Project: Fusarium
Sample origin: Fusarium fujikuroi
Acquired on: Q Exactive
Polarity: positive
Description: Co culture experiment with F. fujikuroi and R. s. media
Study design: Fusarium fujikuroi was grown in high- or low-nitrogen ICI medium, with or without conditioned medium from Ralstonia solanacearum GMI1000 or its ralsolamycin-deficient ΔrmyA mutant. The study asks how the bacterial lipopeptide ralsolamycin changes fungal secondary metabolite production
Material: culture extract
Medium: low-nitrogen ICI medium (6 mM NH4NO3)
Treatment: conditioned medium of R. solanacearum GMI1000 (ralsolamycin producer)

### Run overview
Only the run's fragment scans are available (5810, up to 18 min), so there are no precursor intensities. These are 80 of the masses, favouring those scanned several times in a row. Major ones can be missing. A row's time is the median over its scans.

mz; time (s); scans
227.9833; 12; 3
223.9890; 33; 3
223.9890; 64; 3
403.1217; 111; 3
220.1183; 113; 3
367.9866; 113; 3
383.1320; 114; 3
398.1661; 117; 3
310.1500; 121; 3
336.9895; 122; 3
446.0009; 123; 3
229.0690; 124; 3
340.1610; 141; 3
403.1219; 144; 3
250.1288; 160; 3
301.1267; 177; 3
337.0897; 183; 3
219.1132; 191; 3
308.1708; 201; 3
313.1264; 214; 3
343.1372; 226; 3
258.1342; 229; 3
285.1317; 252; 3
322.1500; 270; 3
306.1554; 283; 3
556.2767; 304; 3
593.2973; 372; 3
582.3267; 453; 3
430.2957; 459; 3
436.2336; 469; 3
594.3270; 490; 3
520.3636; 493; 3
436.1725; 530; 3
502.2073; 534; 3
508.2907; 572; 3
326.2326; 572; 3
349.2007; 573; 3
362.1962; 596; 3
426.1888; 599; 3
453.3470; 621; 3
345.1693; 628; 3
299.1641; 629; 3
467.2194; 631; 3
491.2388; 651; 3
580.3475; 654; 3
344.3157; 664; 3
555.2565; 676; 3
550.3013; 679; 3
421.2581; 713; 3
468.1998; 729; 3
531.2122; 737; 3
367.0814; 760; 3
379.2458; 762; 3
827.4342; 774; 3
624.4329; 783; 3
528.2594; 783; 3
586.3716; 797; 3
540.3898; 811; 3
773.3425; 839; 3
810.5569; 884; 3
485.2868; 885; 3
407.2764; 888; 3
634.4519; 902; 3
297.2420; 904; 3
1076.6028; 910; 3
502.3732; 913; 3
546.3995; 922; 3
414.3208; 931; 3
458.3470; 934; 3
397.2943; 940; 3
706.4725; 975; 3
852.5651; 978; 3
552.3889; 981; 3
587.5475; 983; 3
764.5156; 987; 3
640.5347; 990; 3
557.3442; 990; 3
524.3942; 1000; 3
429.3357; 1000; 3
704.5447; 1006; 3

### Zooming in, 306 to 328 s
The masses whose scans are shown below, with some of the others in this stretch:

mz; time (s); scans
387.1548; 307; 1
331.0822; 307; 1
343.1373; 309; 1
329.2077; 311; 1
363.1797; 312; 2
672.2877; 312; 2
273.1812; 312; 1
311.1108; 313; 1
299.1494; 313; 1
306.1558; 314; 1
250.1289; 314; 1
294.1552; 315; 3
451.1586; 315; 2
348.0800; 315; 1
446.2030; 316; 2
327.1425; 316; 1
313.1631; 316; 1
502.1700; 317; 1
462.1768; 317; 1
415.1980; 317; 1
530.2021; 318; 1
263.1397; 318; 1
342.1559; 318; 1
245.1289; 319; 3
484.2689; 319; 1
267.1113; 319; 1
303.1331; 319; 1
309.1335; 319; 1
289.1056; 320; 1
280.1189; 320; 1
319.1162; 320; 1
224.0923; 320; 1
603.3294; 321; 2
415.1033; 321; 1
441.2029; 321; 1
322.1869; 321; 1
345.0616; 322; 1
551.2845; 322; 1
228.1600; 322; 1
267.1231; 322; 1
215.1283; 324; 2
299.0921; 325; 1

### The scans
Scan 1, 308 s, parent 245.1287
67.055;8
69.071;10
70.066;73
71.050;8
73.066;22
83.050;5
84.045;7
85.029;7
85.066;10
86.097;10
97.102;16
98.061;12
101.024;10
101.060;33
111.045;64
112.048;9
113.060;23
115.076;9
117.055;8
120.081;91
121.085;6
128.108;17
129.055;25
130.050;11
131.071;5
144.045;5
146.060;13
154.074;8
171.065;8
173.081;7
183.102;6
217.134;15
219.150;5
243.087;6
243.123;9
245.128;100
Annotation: Likely cyclo(L-Phe-D-Pro), O=C1NC(Cc2ccccc2)C(=O)N2CCCC12 or a close isomer (C14H16N2O2, [M+H]+). Likely class: Carboxylic acids and derivatives.
Peak assignments: 67.055 C5H7+ loss of C9H10N2O2; 69.071 C5H9+ loss of C9H8N2O2; 70.066 C4H8N+ loss of C10H9NO2; 71.050 C4H7O+ loss of C10H10N2O; 73.066 C4H9O+ loss of C10H8N2O; 83.050 C5H7O+ loss of C9H10N2O; 84.045 C4H6NO+ loss of C10H11NO; 85.029 C4H5O2+ loss of C10H12N2; 85.066 C5H9O+ loss of C9H8N2O; 86.097 C5H12N+ loss of C9H5NO2; 97.102 C7H13+ loss of C7H4N2O2; 98.061 C5H8NO+ loss of C9H9NO; 101.060 C5H9O2+ loss of C9H8N2; 111.045 C6H7O2+ loss of C8H10N2; 113.060 C6H9O2+ loss of C8H8N2; 115.076 C6H11O2+ loss of C8H6N2; 120.081 C8H10N+ loss of C6H7NO2; 144.045 C9H6NO+ loss of C5H11NO; 146.060 C9H8NO+ loss of C5H9NO; 217.134 C13H17N2O+ loss of CO

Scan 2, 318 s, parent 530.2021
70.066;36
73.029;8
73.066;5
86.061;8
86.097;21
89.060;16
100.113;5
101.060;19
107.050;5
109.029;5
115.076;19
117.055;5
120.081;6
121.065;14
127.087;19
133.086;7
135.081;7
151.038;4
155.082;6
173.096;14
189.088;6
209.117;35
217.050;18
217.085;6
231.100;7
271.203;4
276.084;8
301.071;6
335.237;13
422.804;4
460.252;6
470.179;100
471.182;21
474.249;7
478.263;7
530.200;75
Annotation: By mass alone: 127.087 C6H11N2O+, 120.081 C8H10N+, 115.076 C6H11O2+, 109.029 C6H5O2+, 101.060 C5H9O2+, 100.113 C6H14N+, 89.060 C4H9O2+, 86.097 C5H12N+, 86.061 C4H8NO+, 73.066 C4H9O+, 73.029 C3H5O2+, 70.066 C4H8N+.

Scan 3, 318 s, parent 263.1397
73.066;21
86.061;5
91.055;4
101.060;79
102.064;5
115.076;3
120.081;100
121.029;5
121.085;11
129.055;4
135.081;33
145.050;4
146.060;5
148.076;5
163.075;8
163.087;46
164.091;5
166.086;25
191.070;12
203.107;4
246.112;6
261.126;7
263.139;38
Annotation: Best ion formula, uncertain: C14H19N2O3+. This ion alone may not settle the call.
Peak assignments: 73.066 C4H9O+ loss of C10H10N2O2; 86.061 C4H8NO+ loss of C10H11NO2; 101.060 C5H9O2+ loss of C9H10N2O; 120.081 C8H10N+ loss of C6H9NO3; 121.029 C7H5O2+ loss of C7H14N2O; 146.060 C9H8NO+ loss of C5H11NO2; 148.076 C9H10NO+ loss of C5H9NO2; 163.075 C10H11O2+ loss of C4H8N2O; 163.087 C9H11N2O+ loss of C5H8O2; 166.086 C9H12NO2+ loss of C5H7NO; 191.070 C11H11O3+ loss of C3H8N2; 246.112 C14H16NO3+ loss of NH3; 263.139 precursor

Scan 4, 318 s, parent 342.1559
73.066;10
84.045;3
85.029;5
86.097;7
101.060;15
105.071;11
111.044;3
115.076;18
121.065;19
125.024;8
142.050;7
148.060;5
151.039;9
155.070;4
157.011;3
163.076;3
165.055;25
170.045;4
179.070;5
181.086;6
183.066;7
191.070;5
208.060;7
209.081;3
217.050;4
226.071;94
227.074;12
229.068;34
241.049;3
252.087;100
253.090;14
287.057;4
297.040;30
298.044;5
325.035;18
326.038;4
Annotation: By mass alone: 142.050 C6H8NO3+, 125.024 C6H5O3+, 115.076 C6H11O2+, 105.071 C8H9+, 101.060 C5H9O2+, 86.097 C5H12N+, 85.029 C4H5O2+, 73.066 C4H9O+.

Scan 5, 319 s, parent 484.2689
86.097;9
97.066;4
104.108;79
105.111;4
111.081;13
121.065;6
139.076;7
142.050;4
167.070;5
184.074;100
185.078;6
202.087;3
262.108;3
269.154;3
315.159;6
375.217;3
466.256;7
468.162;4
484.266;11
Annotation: Likely formula C21H42NO9P ([M+H]+, ion C21H43NO9P+). Likely class: Glycerophospholipids.
Peak assignments: 86.097 C5H12N+; 104.108 C5H14NO+; 111.081 C7H11O+; 139.076 C8H11O2+; 167.070 C9H11O3+; 184.074 C5H15NO4P+; 315.159 C12H28O7P+ loss of C9H15NO2; 466.256 C21H41NO8P+ loss of H2O; 484.266 precursor

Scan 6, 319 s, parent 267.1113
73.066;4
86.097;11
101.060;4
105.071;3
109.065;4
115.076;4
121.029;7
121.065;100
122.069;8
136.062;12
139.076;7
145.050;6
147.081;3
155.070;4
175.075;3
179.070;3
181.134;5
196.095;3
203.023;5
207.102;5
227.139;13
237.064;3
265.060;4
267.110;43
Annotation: Likely formula C14H16N2O2 ([M+Na]+, ion C14H16N2NaO2+). This ion alone may not settle the call.
Peak assignments: 73.066 C4H9O+ loss of C10H7N2NaO; 86.097 C5H12N+ loss of C9H4NNaO2; 115.076 C6H11O2+ loss of C8H5N2Na; 121.029 C7H5O2+ loss of C7H11N2Na; 139.076 C8H11O2+ loss of C6H5N2Na; 267.110 precursor

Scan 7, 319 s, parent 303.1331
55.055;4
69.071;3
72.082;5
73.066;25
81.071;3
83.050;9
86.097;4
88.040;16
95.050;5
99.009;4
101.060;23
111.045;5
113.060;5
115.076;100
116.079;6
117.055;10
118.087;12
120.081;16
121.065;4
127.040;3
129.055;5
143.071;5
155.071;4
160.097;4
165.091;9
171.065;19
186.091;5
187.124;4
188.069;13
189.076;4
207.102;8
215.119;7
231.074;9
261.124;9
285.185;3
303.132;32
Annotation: By mass alone: 120.081 C8H10N+, 118.087 C5H12NO2+, 117.055 C5H9O3+, 115.076 C6H11O2+, 111.045 C6H7O2+, 101.060 C5H9O2+, 88.040 C3H6NO2+, 83.050 C5H7O+, 73.066 C4H9O+. Tentative formulas, best first: C16H19N2O4+ 0.44.

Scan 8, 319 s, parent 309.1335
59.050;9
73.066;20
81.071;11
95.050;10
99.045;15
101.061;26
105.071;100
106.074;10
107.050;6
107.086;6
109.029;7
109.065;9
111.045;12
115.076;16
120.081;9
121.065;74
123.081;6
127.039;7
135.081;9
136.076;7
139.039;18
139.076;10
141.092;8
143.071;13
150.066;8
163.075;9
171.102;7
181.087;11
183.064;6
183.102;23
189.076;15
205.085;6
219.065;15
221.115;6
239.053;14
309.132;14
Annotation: Likely formula C16H20O6 ([M+H]+, ion C16H21O6+).
Peak assignments: 59.050 C3H7O+; 73.066 C4H9O+; 81.071 C6H9+; 95.050 C6H7O+; 99.045 C5H7O2+; 101.061 C5H9O2+; 105.071 C8H9+; 107.050 C7H7O+; 107.086 C8H11+; 109.029 C6H5O2+; 109.065 C7H9O+; 111.045 C6H7O2+ loss of C10H14O4; 115.076 C6H11O2+ loss of C10H10O4; 123.081 C8H11O+ loss of C8H10O5; 127.039 C6H7O3+ loss of C10H14O3; 139.039 C7H7O3+ loss of C9H14O3; 139.076 C8H11O2+ loss of C8H10O4; 141.092 C8H13O2+ loss of C8H8O4; 143.071 C7H11O3+ loss of C9H10O3; 163.075 C10H11O2+ loss of C6H10O4; 171.102 C9H15O3+ loss of C7H6O3; 181.087 C10H13O3+ loss of C6H8O3; 183.102 C10H15O3+ loss of C6H6O3; 189.076 C8H13O5+ loss of C8H8O; 219.065 C12H11O4+ loss of C4H10O2; 309.132 precursor

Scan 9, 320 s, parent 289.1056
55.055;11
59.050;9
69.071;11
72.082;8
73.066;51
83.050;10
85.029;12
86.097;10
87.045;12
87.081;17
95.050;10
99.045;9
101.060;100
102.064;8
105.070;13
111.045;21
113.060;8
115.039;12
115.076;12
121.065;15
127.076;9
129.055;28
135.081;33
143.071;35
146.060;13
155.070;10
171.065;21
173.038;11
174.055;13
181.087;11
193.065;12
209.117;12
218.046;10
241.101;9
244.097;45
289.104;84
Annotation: By mass alone: 129.055 C6H9O3+, 127.076 C7H11O2+, 115.076 C6H11O2+, 115.039 C5H7O3+, 113.060 C6H9O2+, 111.045 C6H7O2+, 105.070 C8H9+, 101.060 C5H9O2+, 99.045 C5H7O2+, 95.050 C6H7O+, 87.081 C5H11O+, 87.045 C4H7O2+, 86.097 C5H12N+, 85.029 C4H5O2+, 83.050 C5H7O+, 73.066 C4H9O+, 72.082 C4H10N+, 69.071 C5H9+.

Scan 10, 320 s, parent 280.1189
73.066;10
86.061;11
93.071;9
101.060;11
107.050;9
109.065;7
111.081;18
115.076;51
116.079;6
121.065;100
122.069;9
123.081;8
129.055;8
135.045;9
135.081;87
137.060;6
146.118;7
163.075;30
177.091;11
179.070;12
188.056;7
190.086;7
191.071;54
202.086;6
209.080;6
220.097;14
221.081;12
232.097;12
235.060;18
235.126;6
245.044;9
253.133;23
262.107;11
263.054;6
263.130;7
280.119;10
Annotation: Tentative formulas, best first: C14H18NO5+ 0.79. Top candidate: [M+H]+ of C14H17NO5. Assuming C14H18NO5+: fragment formulas: 262.107 C14H16NO4+, 235.060 C12H11O5+, 232.097 C13H14NO3+, 221.081 C12H13O4+, 220.097 C12H14NO3+, 202.086 C12H12NO2+, 191.071 C11H11O3+, 190.086 C11H12NO2+, 188.056 C7H10NO5+, 179.070 C10H11O3+, 177.091 C11H13O2+, 163.075 C10H11O2+, 137.060 C8H9O2+, 135.045 C8H7O2+, 129.055 C6H9O3+, 123.081 C8H11O+, 115.076 C6H11O2+, 111.081 C7H11O+, 109.065 C7H9O+, 107.050 C7H7O+, 101.060 C5H9O2+, 93.071 C7H9+, 86.061 C4H8NO+, 73.066 C4H9O+.

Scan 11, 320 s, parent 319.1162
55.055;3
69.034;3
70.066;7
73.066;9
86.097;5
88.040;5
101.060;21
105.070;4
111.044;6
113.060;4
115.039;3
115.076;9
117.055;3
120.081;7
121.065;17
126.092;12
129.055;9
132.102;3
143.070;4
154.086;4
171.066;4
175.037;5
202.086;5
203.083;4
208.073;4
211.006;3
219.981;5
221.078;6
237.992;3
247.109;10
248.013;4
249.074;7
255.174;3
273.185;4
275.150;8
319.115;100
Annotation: By mass alone: 129.055 C6H9O3+, 126.092 C7H12NO+, 120.081 C8H10N+, 117.055 C5H9O3+, 115.039 C5H7O3+, 113.060 C6H9O2+, 105.070 C8H9+, 101.060 C5H9O2+, 88.040 C3H6NO2+, 86.097 C5H12N+, 73.066 C4H9O+, 70.066 C4H8N+, 69.034 C4H5O+.

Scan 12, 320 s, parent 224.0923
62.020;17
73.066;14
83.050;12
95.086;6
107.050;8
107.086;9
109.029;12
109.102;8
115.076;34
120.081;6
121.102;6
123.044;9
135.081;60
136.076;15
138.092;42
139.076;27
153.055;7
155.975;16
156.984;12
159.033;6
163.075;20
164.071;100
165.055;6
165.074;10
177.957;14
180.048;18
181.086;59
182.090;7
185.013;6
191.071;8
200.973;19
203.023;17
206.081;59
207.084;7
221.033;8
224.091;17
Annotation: Losses from the precursor: H2O to 206.081, HNCO to 181.086, C3H2O3 to 138.092. Tentative formulas, best first: C11H14NO4+ 0.89. Top candidate: [M+H]+ of C11H13NO4. Assuming C11H14NO4+: assigned ions: 206.081 C11H12NO3+, 181.086 C10H13O3+, 165.055 C9H9O3+, 164.071 C9H10NO2+, 163.075 C10H11O2+, 153.055 C8H9O3+, 139.076 C8H11O2+, 138.092 C8H12NO+, 136.076 C8H10NO+, 123.044 C7H7O2+, 121.102 C9H13+, 120.081 C8H10N+, 115.076 C6H11O2+, 109.102 C8H13+, 109.029 C6H5O2+, 107.086 C8H11+, 107.050 C7H7O+, 95.086 C7H11+, 83.050 C5H7O+, 73.066 C4H9O+.

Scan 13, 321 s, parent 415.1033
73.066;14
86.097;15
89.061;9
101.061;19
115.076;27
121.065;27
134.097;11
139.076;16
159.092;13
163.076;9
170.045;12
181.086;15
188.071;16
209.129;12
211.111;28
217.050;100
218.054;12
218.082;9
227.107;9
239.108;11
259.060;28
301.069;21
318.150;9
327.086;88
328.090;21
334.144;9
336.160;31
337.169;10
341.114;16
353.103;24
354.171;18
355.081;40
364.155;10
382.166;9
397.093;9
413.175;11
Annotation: By mass alone: 159.092 C10H11N2+, 134.097 C9H12N+, 115.076 C6H11O2+, 101.061 C5H9O2+, 89.061 C4H9O2+, 86.097 C5H12N+, 73.066 C4H9O+. Tentative formulas, best first: C19H19ClF3N2O3+ 0.50; C18H19F3N2O4P+ 0.44.

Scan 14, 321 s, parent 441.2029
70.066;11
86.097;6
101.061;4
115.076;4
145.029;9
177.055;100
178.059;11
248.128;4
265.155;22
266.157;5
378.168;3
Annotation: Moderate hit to Diferuloyl putrescine, COc1cc(C=CC(=O)NCCCCNC(=O)C=Cc2ccc(O)c(OC)c2)ccc1O; C24H28N2O6 as [M+H]+. The formula is firmer than the structure.
Peak assignments: 145.029 C9H5O2+; 177.055 C10H9O3+; 248.128 C14H18NO3+ loss of C10H11NO3; 265.155 C14H21N2O3+ loss of C10H8O3

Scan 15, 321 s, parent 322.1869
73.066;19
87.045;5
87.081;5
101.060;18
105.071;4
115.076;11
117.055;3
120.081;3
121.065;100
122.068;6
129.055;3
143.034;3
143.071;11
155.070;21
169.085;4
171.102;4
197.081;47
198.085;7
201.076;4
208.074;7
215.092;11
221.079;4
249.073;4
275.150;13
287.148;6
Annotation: Likely formula C14H24O7 ([M+NH4]+, ion C14H28NO7+). A better scan would help confirm this.
Peak assignments: 73.066 C4H9O+; 87.045 C4H7O2+; 87.081 C5H11O+; 101.060 C5H9O2+; 115.076 C6H11O2+; 143.071 C7H11O3+ loss of C7H17NO4; 155.070 C8H11O3+; 171.102 C9H15O3+ loss of C5H13NO4; 275.150 C13H23O6+ loss of CH5NO; 287.148 C14H23O6+ loss of H2O + NH3

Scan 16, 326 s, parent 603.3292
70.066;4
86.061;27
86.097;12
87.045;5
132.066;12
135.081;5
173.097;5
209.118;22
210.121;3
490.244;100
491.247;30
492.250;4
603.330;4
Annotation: By mass alone: 132.066 C5H10NO3+, 87.045 C4H7O2+, 86.097 C5H12N+, 86.061 C4H8NO+.

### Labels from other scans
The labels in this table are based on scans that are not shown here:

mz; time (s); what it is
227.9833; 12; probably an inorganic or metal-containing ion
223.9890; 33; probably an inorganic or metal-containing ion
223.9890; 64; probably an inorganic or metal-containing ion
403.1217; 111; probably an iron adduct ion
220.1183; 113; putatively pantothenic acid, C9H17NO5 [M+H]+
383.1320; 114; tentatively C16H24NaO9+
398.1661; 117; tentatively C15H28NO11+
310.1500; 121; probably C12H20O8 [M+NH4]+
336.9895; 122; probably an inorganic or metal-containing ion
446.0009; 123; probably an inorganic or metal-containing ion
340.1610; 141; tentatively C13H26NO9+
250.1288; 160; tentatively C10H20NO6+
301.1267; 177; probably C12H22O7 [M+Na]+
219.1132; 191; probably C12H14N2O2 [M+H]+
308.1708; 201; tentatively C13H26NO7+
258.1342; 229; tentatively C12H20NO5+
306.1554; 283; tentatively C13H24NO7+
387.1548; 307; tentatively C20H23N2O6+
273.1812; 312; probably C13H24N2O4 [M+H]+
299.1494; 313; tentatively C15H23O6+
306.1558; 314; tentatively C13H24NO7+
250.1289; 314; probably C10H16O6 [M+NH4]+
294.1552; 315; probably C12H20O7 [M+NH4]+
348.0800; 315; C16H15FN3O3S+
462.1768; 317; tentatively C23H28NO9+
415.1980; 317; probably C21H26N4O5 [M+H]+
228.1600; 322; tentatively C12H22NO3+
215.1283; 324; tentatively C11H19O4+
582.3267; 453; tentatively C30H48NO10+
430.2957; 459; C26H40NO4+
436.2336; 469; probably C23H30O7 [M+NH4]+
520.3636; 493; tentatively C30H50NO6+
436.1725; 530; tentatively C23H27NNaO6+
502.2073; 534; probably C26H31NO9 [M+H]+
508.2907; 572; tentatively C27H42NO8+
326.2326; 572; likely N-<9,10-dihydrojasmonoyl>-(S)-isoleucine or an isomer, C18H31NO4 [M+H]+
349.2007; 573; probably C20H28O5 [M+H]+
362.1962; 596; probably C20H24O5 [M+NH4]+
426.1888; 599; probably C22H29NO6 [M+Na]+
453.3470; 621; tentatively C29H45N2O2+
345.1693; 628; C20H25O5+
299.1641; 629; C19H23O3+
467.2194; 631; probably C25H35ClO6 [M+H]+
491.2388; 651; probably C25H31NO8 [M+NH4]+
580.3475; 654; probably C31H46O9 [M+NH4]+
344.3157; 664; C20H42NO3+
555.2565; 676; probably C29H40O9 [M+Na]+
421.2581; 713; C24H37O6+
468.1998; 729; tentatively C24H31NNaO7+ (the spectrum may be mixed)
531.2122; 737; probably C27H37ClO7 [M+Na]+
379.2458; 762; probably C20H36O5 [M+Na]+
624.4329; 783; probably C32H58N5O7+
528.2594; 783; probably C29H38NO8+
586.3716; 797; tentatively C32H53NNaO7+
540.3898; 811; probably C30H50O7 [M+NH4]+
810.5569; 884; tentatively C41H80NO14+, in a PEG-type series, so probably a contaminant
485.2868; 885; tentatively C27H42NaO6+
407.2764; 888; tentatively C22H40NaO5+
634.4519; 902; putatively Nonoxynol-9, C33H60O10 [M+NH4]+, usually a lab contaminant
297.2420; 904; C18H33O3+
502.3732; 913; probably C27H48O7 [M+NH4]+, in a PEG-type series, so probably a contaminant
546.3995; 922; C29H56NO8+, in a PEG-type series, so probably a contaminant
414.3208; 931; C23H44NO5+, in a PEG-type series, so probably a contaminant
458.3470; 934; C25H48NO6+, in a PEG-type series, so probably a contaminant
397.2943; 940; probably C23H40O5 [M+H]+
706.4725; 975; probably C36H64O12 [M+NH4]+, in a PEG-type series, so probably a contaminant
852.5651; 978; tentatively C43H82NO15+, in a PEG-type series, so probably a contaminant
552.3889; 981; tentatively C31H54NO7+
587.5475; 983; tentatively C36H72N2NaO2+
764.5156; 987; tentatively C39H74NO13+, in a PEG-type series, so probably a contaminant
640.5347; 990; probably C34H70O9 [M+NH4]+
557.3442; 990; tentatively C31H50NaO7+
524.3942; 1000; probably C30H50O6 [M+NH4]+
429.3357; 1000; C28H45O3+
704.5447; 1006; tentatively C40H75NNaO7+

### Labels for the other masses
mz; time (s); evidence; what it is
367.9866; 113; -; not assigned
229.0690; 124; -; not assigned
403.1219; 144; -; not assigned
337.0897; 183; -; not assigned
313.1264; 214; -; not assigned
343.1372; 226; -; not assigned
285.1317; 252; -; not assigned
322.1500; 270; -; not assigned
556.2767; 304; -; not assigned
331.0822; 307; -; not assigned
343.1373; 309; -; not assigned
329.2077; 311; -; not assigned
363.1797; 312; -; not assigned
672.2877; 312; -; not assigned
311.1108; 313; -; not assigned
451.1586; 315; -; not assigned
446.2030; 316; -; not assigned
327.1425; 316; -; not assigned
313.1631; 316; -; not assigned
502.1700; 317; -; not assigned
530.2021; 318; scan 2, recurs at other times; not assigned (perhaps background, or a peak's tail)
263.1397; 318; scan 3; tentatively C14H19N2O3+
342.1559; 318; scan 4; not assigned
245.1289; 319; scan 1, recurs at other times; likely cyclo(L-Phe-D-Pro) or an isomer, C14H16N2O2 [M+H]+ (perhaps background, or a peak's tail)
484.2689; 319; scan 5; probably C21H42NO9P [M+H]+
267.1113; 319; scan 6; probably C14H16N2O2 [M+Na]+
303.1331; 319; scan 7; not assigned
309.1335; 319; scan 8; probably C16H20O6 [M+H]+
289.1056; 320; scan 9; not assigned
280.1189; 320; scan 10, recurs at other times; not assigned (perhaps background, or a peak's tail)
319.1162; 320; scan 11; not assigned
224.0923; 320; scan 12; not assigned
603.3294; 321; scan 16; not assigned
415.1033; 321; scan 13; not assigned
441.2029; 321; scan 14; tentatively Diferuloyl putrescine or an isomer, C24H28N2O6 [M+H]+
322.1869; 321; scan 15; probably C14H24O7 [M+NH4]+
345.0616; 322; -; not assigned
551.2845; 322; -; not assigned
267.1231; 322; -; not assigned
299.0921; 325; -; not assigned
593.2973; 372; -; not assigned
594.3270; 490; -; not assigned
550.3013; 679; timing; probably [M+NH4]+ of the molecule that gives 555.2565 (C29H40O9)
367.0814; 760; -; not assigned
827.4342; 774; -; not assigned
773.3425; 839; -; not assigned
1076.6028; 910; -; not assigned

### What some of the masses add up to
- At 676 s, 2 masses probably come from one molecule, C29H40O9: 555.2565 [M+Na]+ and 550.3013 [M+NH4]+.